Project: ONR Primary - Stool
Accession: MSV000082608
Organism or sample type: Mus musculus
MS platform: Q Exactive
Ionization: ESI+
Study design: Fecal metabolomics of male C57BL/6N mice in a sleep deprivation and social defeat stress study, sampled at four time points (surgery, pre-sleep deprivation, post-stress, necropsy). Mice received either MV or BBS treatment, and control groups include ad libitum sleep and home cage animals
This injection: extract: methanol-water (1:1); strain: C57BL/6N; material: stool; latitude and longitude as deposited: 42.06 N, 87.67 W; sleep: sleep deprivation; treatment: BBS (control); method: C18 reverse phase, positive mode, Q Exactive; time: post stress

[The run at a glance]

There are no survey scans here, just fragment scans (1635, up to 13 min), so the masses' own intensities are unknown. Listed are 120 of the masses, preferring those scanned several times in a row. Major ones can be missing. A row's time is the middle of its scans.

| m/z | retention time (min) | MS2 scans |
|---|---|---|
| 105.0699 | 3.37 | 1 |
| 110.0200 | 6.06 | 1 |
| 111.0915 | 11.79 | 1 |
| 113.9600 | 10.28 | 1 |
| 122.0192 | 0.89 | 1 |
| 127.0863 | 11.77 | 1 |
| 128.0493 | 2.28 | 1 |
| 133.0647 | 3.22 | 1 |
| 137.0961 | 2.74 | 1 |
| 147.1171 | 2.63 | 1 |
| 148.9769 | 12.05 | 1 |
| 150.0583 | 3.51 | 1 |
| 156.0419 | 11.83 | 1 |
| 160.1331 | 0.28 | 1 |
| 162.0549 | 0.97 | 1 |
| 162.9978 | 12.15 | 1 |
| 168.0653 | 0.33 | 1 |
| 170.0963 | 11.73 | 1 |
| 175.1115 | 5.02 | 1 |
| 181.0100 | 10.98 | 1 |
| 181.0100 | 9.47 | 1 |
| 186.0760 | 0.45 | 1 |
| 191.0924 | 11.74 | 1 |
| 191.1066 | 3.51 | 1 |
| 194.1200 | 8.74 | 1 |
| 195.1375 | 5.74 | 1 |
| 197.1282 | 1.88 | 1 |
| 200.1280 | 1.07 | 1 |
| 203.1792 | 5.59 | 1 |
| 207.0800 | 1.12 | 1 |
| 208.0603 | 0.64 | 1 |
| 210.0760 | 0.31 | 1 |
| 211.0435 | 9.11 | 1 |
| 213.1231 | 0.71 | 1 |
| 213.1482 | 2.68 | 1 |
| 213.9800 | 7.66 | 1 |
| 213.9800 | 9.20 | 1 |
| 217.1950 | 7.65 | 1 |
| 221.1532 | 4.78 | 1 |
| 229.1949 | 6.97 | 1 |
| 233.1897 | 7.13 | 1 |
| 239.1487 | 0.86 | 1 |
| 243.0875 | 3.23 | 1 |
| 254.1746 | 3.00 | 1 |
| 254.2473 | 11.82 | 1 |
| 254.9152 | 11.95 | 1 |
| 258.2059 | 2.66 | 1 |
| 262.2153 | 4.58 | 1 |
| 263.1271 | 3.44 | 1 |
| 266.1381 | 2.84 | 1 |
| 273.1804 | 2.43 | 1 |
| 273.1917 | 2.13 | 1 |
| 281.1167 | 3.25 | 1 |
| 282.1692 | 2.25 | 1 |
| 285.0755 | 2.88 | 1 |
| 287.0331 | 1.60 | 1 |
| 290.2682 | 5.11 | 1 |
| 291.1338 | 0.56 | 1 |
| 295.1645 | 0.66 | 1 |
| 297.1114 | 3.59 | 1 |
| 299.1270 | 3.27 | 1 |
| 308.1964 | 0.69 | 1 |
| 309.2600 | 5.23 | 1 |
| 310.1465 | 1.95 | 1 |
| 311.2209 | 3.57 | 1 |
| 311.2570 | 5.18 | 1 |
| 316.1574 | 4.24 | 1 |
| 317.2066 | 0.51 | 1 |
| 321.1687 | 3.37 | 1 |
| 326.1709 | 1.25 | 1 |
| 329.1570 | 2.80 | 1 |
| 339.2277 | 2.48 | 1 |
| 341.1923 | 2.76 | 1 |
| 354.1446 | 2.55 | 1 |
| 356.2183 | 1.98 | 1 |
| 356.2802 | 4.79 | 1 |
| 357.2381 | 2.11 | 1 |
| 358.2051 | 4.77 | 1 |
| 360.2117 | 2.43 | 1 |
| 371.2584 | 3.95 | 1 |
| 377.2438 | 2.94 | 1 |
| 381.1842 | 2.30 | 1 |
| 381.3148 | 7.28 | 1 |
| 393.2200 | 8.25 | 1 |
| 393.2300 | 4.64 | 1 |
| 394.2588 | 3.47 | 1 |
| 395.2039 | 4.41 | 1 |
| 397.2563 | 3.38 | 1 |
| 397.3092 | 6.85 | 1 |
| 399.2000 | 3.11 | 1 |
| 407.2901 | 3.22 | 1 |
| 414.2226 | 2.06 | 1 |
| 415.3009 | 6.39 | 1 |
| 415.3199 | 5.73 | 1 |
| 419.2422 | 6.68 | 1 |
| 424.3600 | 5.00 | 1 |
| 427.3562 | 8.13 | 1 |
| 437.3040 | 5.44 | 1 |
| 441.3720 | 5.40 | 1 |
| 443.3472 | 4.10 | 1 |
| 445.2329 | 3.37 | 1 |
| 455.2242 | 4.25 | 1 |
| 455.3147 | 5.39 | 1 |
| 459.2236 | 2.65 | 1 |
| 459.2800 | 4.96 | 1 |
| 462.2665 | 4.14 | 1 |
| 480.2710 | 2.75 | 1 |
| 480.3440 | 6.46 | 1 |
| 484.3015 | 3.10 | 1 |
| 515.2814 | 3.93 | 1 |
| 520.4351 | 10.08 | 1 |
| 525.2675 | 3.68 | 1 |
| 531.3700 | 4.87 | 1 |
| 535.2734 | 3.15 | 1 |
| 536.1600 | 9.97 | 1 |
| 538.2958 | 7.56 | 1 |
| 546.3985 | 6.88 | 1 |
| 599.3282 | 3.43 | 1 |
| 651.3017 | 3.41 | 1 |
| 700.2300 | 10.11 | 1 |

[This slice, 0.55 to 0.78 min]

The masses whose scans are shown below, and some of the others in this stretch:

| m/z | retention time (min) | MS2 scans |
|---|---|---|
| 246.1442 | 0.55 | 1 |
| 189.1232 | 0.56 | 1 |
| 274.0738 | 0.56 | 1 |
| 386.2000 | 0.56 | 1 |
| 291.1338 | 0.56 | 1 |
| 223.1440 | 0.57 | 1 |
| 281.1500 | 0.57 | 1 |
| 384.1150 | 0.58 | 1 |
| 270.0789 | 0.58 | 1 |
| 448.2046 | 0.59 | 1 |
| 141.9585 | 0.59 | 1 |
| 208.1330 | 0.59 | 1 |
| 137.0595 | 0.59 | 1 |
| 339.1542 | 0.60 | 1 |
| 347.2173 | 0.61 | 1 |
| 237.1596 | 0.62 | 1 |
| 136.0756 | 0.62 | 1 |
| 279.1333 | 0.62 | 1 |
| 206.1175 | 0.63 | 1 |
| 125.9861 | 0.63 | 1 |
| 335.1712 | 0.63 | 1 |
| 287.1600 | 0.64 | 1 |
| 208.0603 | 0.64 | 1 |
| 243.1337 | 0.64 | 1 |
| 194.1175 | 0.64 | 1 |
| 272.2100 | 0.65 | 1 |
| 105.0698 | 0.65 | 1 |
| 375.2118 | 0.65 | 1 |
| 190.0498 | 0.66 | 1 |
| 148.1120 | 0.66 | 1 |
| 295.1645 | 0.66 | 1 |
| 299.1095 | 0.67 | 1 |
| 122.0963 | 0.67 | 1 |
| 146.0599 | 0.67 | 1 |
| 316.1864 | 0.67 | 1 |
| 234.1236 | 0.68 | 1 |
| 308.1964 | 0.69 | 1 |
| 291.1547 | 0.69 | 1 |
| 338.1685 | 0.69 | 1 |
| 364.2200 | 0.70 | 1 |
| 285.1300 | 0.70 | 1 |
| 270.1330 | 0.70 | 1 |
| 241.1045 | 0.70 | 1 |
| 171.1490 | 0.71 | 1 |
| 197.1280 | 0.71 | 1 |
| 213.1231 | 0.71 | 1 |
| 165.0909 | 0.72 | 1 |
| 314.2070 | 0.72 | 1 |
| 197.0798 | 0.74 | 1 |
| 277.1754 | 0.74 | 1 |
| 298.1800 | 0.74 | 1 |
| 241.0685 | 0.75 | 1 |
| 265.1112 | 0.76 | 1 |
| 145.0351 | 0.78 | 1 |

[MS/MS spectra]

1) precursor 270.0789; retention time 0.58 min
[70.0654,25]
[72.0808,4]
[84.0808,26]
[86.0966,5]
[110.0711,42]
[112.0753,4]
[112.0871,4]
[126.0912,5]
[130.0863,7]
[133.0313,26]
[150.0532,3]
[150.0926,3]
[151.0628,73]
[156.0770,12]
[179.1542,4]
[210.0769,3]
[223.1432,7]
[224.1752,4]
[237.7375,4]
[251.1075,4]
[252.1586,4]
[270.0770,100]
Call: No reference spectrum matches. Formula: undetermined. Fragments with one fitting formula: 130.0863 C6H12NO2+, 126.0912 C7H12NO+, 112.0753 C6H10NO+, 86.0966 C5H12N+, 84.0808 C5H10N+, 72.0808 C4H10N+, 70.0654 C4H8N+. Often a marker: 84.0808 (lysine or pipecolate immonium), 70.0654 (proline immonium); isomers are possible.

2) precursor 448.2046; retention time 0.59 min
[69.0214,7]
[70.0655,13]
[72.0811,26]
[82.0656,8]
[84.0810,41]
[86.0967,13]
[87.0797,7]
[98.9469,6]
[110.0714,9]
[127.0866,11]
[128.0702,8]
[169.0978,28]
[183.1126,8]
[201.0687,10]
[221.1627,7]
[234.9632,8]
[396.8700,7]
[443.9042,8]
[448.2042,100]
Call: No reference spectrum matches. Formula: undetermined. Fragments with one fitting formula: 127.0866 C6H11N2O+, 110.0714 C5H8N3+, 86.0967 C5H12N+, 84.0810 C5H10N+, 82.0656 C5H8N+, 72.0811 C4H10N+, 70.0655 C4H8N+. Often a marker: 110.0714 (histidine immonium), 86.0967 (leucine or isoleucine immonium), 84.0810 (lysine or pipecolate immonium); isomers are possible.

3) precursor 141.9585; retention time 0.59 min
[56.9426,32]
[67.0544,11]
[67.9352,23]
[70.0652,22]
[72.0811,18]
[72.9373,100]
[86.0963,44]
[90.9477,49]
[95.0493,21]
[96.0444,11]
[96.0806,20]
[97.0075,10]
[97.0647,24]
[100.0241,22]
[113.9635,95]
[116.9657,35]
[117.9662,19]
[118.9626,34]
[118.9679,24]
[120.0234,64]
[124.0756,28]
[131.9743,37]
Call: Reads as iron adduct ion (FeC3H4NO2+). Confidence 0.97.

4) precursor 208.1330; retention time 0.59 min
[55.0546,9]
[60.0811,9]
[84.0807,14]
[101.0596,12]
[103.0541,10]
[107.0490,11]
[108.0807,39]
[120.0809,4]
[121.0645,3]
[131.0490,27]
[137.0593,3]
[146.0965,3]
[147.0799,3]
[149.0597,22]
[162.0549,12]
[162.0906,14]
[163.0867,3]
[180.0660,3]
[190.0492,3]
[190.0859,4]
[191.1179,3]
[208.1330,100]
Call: Composition C12H18NO2+; not identified further. Confidence 0.99.
Peak formulas, by exact mass:
- 55.0546 C4H7+
- 60.0811 C3H10N+
- 84.0807 C5H10N+
- 101.0596 C5H9O2+
- 103.0541 C8H7+
- 107.0490 C7H7O+
- 108.0807 C7H10N+
- 120.0809 C8H10N+ loss of C4H8O2
- 121.0645 C8H9O+ loss of C4H9NO
- 131.0490 C9H7O+
- 137.0593 C8H9O2+ loss of C4H9N
- 146.0965 C10H12N+ loss of C2H6O2
- 147.0799 C10H11O+ loss of C2H7NO
- 149.0597 C9H9O2+ loss of C3H9N
- 162.0906 C10H12NO+ loss of C2H6O
- 208.1330 C12H18NO2+ (precursor)

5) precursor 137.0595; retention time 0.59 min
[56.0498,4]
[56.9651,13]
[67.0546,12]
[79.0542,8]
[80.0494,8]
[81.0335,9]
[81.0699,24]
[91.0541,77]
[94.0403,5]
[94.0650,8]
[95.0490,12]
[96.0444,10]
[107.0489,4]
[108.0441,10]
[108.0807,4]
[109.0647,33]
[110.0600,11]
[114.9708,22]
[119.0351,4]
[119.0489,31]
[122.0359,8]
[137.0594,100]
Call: Likely formula C8H8O2 ([M+H]+, ion C8H9O2+). Confidence 0.77.
Peak formulas, by exact mass:
- 67.0546 C5H7+ loss of C3H2O2
- 79.0542 C6H7+ loss of C2H2O2
- 81.0335 C5H5O+ loss of C3H4O
- 81.0699 C6H9+ loss of C2O2
- 91.0541 C7H7+ loss of CH2O2
- 95.0490 C6H7O+ loss of C2H2O
- 107.0489 C7H7O+ loss of CH2O
- 109.0647 C7H9O+ loss of CO
- 119.0489 C8H7O+ loss of H2O
- 122.0359 C7H6O2+•
- 137.0594 C8H9O2+ (precursor)
Chance of each structure for C8H8O2 [M+H]+:
- 0.05 4-ethylcyclohexa-3,5-diene-1,2-dione, CCC1=CC(=O)C(=O)C=C1
- 0.05 3-ethylcyclohexa-3,5-diene-1,2-dione, CCC1=CC=CC(=O)C1=O
- 0.04 2,6-Dimethylbenzoquinone, CC1=CC(=O)C=C(C)C1=O
- 0.86 other

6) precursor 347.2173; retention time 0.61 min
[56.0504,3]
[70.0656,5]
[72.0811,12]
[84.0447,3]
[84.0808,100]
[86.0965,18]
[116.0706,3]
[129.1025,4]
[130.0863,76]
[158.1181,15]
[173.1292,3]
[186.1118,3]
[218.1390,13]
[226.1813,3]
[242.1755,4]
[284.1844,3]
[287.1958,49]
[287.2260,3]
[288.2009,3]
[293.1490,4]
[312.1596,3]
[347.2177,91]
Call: Likely formula C16H30N2O6 ([M+H]+, ion C16H31N2O6+). Confidence 0.71. Likely class: Carboxylic acids and derivatives.
Peak formulas, by exact mass:
- 70.0656 C4H8N+
- 72.0811 C4H10N+
- 84.0808 C5H10N+
- 86.0965 C5H12N+
- 129.1025 C6H13N2O+
- 130.0863 C6H12NO2+
- 158.1181 C8H16NO2+
- 218.1390 C10H20NO4+
- 287.1958 C14H27N2O4+ loss of C2H4O2
- 347.2177 C16H31N2O6+ (precursor)

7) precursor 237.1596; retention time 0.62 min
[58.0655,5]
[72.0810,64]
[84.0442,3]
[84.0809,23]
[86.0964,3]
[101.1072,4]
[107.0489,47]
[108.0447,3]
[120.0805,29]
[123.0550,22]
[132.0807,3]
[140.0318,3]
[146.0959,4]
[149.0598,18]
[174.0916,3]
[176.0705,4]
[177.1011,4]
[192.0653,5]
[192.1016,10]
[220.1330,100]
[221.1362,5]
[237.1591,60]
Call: Tentatively N-(4-aminobutyl)-3-(4-hydroxyphenyl)propanimidic acid, NCCCCNC(=O)CCc1ccc(O)cc1 (C13H20N2O2, [M+H]+). Confidence 0.62.
Peak formulas, by exact mass:
- 58.0655 C3H8N+
- 72.0810 C4H10N+
- 84.0809 C5H10N+
- 101.1072 C5H13N2+
- 107.0489 C7H7O+
- 120.0805 C8H10N+
- 123.0550 C6H7N2O+
- 146.0959 C10H12N+ loss of C3H9NO2
- 149.0598 C9H9O2+ loss of C4H12N2
- 192.1016 C11H14NO2+ loss of C2H7N
- 220.1330 C13H18NO2+ loss of NH3
- 237.1591 C13H21N2O2+ (precursor)
Chance of each structure for C13H20N2O2 [M+H]+:
- 0.62 N-(4-aminobutyl)-3-(4-hydroxyphenyl)propanimidic acid, NCCCCNC(=O)CCc1ccc(O)cc1
- 0.04 N-(4-aminobutyl)-3-(2-hydroxyphenyl)propanamide, NCCCCNC(=O)CCc1ccccc1O
- 0.34 other

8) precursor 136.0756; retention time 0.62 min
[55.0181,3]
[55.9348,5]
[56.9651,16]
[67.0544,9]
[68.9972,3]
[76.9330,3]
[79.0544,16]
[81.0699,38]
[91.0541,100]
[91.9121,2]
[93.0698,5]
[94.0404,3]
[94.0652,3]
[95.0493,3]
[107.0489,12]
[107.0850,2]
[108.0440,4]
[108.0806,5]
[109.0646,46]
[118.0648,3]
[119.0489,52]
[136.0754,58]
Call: Composition C8H10NO+; not identified further. Confidence 1.00.
Peak formulas, by exact mass:
- 67.0544 C5H7+ loss of C3H3NO
- 79.0544 C6H7+ loss of C2H3NO
- 81.0699 C6H9+ loss of C2HNO
- 91.0541 C7H7+ loss of CH3NO
- 93.0698 C7H9+ loss of HNCO
- 107.0489 C7H7O+ loss of CH3N
- 108.0806 C7H10N+ loss of CO
- 109.0646 C7H9O+ loss of HCN
- 119.0489 C8H7O+ loss of NH3
- 136.0754 C8H10NO+ (precursor)

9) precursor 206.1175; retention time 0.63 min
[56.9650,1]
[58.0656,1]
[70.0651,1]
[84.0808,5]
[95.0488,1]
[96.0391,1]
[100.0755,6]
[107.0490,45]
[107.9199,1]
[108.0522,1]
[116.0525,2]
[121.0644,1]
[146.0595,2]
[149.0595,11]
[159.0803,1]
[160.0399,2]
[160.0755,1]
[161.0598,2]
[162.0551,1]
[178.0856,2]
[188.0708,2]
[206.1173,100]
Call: Likely formula C12H15NO2 ([M+H]+, ion C12H16NO2+). Confidence 0.73.
Peak formulas, by exact mass:
- 84.0808 C5H10N+
- 100.0755 C5H10NO+
- 107.0490 C7H7O+ loss of C5H9NO
- 146.0595 C9H8NO+ loss of C3H8O
- 149.0595 C9H9O2+ loss of C3H7N
- 178.0856 C10H12NO2+ loss of C2H4
- 206.1173 C12H16NO2+ (precursor)
Chance of each structure:
- 0.43 N-cyclopropyl-3-(4-hydroxyphenyl)propanamide, O=C(CCc1ccc(O)cc1)NC1CC1 as [M+H]+
- 0.03 O=C(CCc1ccc(O)cc1)NCCCO as [M+H-H2O]+ (in silico)
- 0.54 other

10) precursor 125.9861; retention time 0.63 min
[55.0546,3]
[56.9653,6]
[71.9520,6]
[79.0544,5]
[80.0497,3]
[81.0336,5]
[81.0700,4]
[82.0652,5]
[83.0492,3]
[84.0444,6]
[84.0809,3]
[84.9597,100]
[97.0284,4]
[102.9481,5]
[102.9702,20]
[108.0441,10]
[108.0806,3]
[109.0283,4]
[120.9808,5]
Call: Reads as calcium adduct ion (CaC3H4NO2+). Confidence 0.65.

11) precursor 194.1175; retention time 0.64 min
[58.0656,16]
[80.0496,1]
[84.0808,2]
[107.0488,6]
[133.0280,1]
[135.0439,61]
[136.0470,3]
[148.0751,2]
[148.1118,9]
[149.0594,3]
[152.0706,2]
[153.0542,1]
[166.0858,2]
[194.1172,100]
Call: [M]+ of C11H16NO2; a weak lead is (4-carboxyphenyl)methyl-trimethylazanium, C[N+](C)(C)Cc1ccc(C(=O)O)cc1 or something close to it. Confidence 0.52.
Peak formulas, by exact mass:
- 58.0656 C3H8N+
- 107.0488 C7H7O+ loss of C4H9NO
- 135.0439 C8H7O2+ loss of C3H9N
- 148.1118 C10H14N+ loss of CH2O2
- 149.0594 C9H9O2+ loss of C2H7N
- 194.1172 C11H16NO2+ (precursor)
Chance of each structure for C11H16NO2 [M]+:
- 0.49 (4-carboxyphenyl)methyl-trimethylazanium, C[N+](C)(C)Cc1ccc(C(=O)O)cc1
- 0.06 (3-carboxyphenyl)methyl-trimethylazanium, C[N+](C)(C)Cc1cccc(C(=O)O)c1
- 0.45 other

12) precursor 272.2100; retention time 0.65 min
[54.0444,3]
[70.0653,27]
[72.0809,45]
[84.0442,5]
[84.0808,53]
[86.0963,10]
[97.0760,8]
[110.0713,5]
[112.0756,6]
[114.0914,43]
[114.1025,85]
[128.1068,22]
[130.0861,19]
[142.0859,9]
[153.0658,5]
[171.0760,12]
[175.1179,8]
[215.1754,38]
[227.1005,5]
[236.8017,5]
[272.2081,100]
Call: Best ion formula, uncertain: C12H26N5O2+. Confidence 0.73.
Peak formulas, by exact mass:
- 70.0653 C4H8N+
- 72.0809 C4H10N+
- 84.0442 C4H6NO+
- 84.0808 C5H10N+
- 86.0963 C5H12N+
- 97.0760 C5H9N2+
- 110.0713 C5H8N3+
- 112.0756 C6H10NO+
- 114.0914 C6H12NO+
- 114.1025 C5H12N3+
- 128.1068 C7H14NO+
- 130.0861 C6H12NO2+
- 142.0859 C7H12NO2+
- 175.1179 C6H15N4O2+ loss of C6H11N
- 215.1754 C11H23N2O2+ loss of CH3N3
- 272.2081 C12H26N5O2+ (precursor)

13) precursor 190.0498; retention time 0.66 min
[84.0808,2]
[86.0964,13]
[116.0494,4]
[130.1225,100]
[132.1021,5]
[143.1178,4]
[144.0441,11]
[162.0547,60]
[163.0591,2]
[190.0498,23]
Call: Composition C10H8NO3+; not identified further. Some main peaks are unassigned, so the spectrum may be mixed.

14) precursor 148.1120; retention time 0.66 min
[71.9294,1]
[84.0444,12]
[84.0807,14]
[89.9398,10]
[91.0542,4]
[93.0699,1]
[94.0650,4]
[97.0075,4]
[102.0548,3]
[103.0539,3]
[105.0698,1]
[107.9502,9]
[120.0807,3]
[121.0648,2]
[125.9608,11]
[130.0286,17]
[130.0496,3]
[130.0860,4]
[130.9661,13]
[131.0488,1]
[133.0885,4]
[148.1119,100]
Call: Composition C10H14N+; not identified further. May be an in-source fragment.

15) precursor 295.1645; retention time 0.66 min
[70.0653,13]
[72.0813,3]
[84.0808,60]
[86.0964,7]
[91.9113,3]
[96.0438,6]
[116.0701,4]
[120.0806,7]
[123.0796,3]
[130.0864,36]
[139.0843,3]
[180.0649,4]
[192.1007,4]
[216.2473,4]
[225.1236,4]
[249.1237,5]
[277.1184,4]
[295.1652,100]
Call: Likely formula C15H22N2O4 ([M+H]+, ion C15H23N2O4+). Confidence 0.73. Likely class: Carboxylic acids and derivatives.
Peak formulas, by exact mass:
- 70.0653 C4H8N+
- 72.0813 C4H10N+
- 84.0808 C5H10N+
- 86.0964 C5H12N+
- 96.0438 C5H6NO+
- 116.0701 C5H10NO2+
- 120.0806 C8H10N+
- 123.0796 C8H11O+
- 130.0864 C6H12NO2+
- 180.0649 C9H10NO3+
- 225.1236 C11H17N2O3+ loss of C4H6O
- 249.1237 C13H17N2O3+ loss of C2H6O
- 295.1652 C15H23N2O4+ (precursor)
Chance of each structure for C15H22N2O4 [M+H]+:
- 0.50 NCCCCC(NC(Cc1ccccc1)C(=O)O)C(=O)O
- 0.06 CC(O)C(C)C(N)C(=O)NC(Cc1ccccc1)C(=O)O
- 0.44 other

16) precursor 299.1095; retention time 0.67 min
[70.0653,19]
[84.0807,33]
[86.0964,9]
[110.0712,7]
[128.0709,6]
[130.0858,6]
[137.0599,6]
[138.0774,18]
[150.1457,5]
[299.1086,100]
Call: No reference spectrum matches. Formula candidates: C10H15N6O5+ 0.51. If right, neutral C10H14N6O5, [M+H]+. If C10H15N6O5+: peaks explained: 138.0774 C5H8N5+, 130.0858 C6H12NO2+, 128.0709 C6H10NO2+, 110.0712 C5H8N3+, 86.0964 C5H12N+, 84.0807 C5H10N+, 70.0653 C4H8N+.

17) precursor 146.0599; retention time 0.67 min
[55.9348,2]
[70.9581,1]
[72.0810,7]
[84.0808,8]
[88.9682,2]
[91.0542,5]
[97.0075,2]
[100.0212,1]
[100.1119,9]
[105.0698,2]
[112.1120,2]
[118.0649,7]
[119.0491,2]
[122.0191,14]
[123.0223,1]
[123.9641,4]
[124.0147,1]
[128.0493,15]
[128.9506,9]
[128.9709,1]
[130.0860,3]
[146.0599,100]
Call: Composition C9H8NO+; not identified further.

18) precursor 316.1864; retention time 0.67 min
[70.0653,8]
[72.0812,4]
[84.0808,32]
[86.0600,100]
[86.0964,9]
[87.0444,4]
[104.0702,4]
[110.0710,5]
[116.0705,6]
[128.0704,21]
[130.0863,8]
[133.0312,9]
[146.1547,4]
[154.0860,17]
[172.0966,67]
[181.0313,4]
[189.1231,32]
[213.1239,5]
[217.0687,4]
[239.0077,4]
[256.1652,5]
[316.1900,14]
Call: Likely formula C14H25N3O5 ([M+H]+, ion C14H26N3O5+). A better scan would help confirm this. Confidence 0.73.
Peak formulas, by exact mass:
- 70.0653 C4H8N+
- 84.0808 C5H10N+
- 86.0600 C4H8NO+
- 86.0964 C5H12N+
- 87.0444 C4H7O2+
- 104.0702 C4H10NO2+
- 110.0710 C5H8N3+
- 116.0705 C5H10NO2+
- 128.0704 C6H10NO2+
- 130.0863 C6H12NO2+
- 146.1547 C8H20NO+
- 154.0860 C8H12NO2+
- 172.0966 C8H14NO3+
- 189.1231 C8H17N2O3+
- 213.1239 C10H17N2O3+
- 256.1652 C12H22N3O3+ loss of C2H4O2
- 316.1900 C14H26N3O5+ (precursor)

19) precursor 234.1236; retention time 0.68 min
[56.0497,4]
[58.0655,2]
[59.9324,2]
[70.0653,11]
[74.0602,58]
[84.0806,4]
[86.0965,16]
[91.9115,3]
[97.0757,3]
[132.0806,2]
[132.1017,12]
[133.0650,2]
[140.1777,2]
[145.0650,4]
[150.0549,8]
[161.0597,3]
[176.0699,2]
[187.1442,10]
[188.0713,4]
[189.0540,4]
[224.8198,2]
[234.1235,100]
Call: Best ion formula, uncertain: C12H16N3O2+. The call may need more than this one scan. Confidence 0.82.
Peak formulas, by exact mass:
- 56.0497 C3H6N+
- 70.0653 C4H8N+
- 74.0602 C3H8NO+
- 84.0806 C5H10N+
- 86.0965 C5H12N+
- 97.0757 C5H9N2+
- 145.0650 C10H9O+ loss of C2H7N3O
- 150.0549 C8H8NO2+ loss of C4H8N2
- 161.0597 C10H9O2+ loss of C2H7N3
- 188.0713 C11H10NO2+ loss of CH6N2
- 234.1235 C12H16N3O2+ (precursor)

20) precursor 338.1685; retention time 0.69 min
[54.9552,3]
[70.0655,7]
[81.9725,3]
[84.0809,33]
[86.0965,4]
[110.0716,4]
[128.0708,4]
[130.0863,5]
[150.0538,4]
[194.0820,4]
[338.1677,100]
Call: Appears at about the same time as scan 18, and the two masses fit one molecule, C14H25N3O5, as [M+H]+ there and [M+Na]+ here. So this ion is probably C14H25N3NaO5+.
Peak formulas, by exact mass:
- 70.0655 C4H8N+
- 84.0809 C5H10N+
- 86.0965 C5H12N+
- 110.0716 C5H8N3+
- 128.0708 C6H10NO2+
- 130.0863 C6H12NO2+
- 194.0820 C10H12NO3+
- 338.1677 C14H25N3NaO5+ (precursor)

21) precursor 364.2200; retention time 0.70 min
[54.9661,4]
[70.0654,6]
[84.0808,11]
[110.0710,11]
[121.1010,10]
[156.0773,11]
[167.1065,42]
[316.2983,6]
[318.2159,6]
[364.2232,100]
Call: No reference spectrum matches. Formula candidates: C17H31N3NaO4+ 0.12. Precursor loses CH2O2 to 318.2159. Fragments with one fitting formula: 121.1010 C9H13+, 110.0710 C5H8N3+, 84.0808 C5H10N+, 70.0654 C4H8N+. Often a marker: 110.0710 (histidine immonium), 84.0808 (lysine or pipecolate immonium); isomers are possible.

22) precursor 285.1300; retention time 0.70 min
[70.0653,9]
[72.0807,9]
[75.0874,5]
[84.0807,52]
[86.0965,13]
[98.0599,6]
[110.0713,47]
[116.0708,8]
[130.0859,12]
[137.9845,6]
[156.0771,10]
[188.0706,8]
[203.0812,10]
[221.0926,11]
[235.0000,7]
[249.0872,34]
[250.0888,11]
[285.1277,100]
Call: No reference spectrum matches. Formula: undetermined. Fragments with one fitting formula: 130.0859 C6H12NO2+, 116.0708 C5H10NO2+, 110.0713 C5H8N3+, 84.0807 C5H10N+, 72.0807 C4H10N+, 70.0653 C4H8N+. Often a marker: 110.0713 (histidine immonium), 84.0807 (lysine or pipecolate immonium), 70.0653 (proline immonium); isomers are possible.

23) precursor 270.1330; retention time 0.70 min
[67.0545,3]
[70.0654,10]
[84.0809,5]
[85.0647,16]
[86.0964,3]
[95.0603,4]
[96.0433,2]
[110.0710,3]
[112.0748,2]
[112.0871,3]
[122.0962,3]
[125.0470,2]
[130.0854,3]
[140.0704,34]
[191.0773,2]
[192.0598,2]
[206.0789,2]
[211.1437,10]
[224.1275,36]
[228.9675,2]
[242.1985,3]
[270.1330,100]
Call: Best ion formula, uncertain: C13H20NO5+. Confidence 0.82.
Peak formulas, by exact mass:
- 67.0545 C5H7+
- 70.0654 C4H8N+
- 84.0809 C5H10N+
- 85.0647 C5H9O+
- 86.0964 C5H12N+
- 112.0748 C6H10NO+
- 122.0962 C8H12N+
- 130.0854 C6H12NO2+
- 140.0704 C7H10NO2+
- 224.1275 C12H18NO3+ loss of CH2O2
- 270.1330 C13H20NO5+ (precursor)

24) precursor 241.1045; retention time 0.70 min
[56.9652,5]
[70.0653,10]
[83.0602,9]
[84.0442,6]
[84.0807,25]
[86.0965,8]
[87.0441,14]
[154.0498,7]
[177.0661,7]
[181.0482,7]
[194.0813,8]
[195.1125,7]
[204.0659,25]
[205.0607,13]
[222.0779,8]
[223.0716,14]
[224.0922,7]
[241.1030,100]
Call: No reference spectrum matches. Formula: undetermined. Fragments with one fitting formula: 87.0441 C4H7O2+, 86.0965 C5H12N+, 84.0807 C5H10N+, 84.0442 C4H6NO+, 83.0602 C4H7N2+, 70.0653 C4H8N+. Often a marker: 86.0965 (leucine or isoleucine immonium), 84.0807 (lysine or pipecolate immonium), 84.0442 (glutamate or glutamine fragment); isomers are possible.

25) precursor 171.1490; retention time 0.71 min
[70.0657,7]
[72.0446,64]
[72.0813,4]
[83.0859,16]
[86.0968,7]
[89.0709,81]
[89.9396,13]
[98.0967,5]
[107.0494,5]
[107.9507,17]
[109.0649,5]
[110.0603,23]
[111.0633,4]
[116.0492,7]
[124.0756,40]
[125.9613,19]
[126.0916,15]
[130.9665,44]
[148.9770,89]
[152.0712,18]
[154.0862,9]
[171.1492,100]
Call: Best ion formula, uncertain: C9H19N2O+.

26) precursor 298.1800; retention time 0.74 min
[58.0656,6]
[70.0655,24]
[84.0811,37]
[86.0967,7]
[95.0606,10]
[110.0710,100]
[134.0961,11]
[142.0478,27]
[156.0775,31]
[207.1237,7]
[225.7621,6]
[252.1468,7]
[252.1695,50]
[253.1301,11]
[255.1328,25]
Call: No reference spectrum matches. Formula: undetermined. Fragments with one fitting formula: 134.0961 C9H12N+, 110.0710 C5H8N3+, 95.0606 C5H7N2+, 86.0967 C5H12N+, 84.0811 C5H10N+, 70.0655 C4H8N+, 58.0656 C3H8N+. Often a marker: 110.0710 (histidine immonium), 84.0811 (lysine or pipecolate immonium), 70.0655 (proline immonium); isomers are possible.

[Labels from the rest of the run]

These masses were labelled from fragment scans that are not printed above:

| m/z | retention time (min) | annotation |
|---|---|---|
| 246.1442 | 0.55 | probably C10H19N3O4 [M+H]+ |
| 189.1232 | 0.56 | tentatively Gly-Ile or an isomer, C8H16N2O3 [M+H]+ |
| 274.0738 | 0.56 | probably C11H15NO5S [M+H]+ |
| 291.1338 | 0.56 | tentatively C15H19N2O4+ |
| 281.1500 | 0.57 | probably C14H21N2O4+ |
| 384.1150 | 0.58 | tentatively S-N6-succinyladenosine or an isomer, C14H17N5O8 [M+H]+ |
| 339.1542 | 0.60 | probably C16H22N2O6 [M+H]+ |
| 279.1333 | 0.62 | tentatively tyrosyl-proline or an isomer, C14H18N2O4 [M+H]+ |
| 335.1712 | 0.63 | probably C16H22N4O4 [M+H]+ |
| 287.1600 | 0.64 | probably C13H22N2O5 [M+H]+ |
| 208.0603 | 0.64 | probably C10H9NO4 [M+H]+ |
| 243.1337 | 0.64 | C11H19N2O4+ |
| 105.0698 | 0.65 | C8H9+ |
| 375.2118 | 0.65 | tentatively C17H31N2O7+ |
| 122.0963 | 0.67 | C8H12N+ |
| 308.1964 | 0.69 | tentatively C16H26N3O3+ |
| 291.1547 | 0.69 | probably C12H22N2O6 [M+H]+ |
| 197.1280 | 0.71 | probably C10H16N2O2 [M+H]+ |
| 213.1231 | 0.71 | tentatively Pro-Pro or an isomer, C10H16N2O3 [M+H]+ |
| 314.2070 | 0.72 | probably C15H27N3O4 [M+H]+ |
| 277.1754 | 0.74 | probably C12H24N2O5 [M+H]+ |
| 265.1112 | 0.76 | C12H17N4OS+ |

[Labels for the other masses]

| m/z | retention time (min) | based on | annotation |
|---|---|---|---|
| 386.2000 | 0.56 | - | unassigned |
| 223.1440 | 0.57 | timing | probably [M+NH4]+ of the molecule that gives 206.1175 (C12H15NO2) |
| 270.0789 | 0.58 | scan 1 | unassigned |
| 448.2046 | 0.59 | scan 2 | unassigned |
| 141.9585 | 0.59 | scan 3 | probably an iron adduct ion |
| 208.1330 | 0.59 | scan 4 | C12H18NO2+ |
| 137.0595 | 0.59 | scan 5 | probably C8H8O2 [M+H]+ |
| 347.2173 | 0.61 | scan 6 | probably C16H30N2O6 [M+H]+ |
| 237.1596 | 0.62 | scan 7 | tentatively N-(4-aminobutyl)-3-(4-hydroxyphenyl)propanimidic acid, C13H20N2O2 [M+H]+ |
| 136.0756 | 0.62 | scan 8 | C8H10NO+ |
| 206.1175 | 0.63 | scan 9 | probably C12H15NO2 [M+H]+ |
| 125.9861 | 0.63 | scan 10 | probably a calcium adduct ion |
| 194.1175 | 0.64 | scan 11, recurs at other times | tentatively (4-carboxyphenyl)methyl-trimethylazanium or an isomer, C11H16NO2 [M]+, usually a lab contaminant (perhaps background, or a peak's tail) |
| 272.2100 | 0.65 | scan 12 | tentatively C12H26N5O2+ |
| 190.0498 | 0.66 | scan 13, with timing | probably [M+H-H2O]+ of the molecule that gives 208.0603 (C10H9NO4) |
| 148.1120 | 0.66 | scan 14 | probably C10H14N+ |
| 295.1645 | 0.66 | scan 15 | probably C15H22N2O4 [M+H]+ |
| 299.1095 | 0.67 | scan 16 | unassigned |
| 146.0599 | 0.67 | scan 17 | probably C9H8NO+ |
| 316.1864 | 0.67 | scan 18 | probably C14H25N3O5 [M+H]+ |
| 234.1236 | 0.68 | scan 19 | tentatively C12H16N3O2+ |
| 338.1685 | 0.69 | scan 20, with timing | probably [M+Na]+ of the molecule that gives 316.1864 (C14H25N3O5) |
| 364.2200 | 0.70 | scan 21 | unassigned |
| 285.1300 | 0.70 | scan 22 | unassigned |
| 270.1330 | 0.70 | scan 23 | tentatively C13H20NO5+ |
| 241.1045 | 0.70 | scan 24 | unassigned |
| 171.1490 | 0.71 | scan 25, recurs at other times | tentatively C9H19N2O+ (perhaps background, or a peak's tail) |
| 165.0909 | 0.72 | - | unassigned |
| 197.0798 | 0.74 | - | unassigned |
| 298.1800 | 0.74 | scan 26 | unassigned |
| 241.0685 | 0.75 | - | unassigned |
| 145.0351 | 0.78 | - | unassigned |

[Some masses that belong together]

- At 0.63 min, 2 masses probably come from one molecule, C12H15NO2: 206.1175 [M+H]+ and 223.1440 [M+NH4]+.
- At 0.64 min, 2 masses probably come from one molecule, C10H9NO4: 208.0603 [M+H]+ and 190.0498 [M+H-H2O]+.
- At 0.67 min, 2 masses probably come from one molecule, C14H25N3O5: 316.1864 [M+H]+ and 338.1685 [M+Na]+.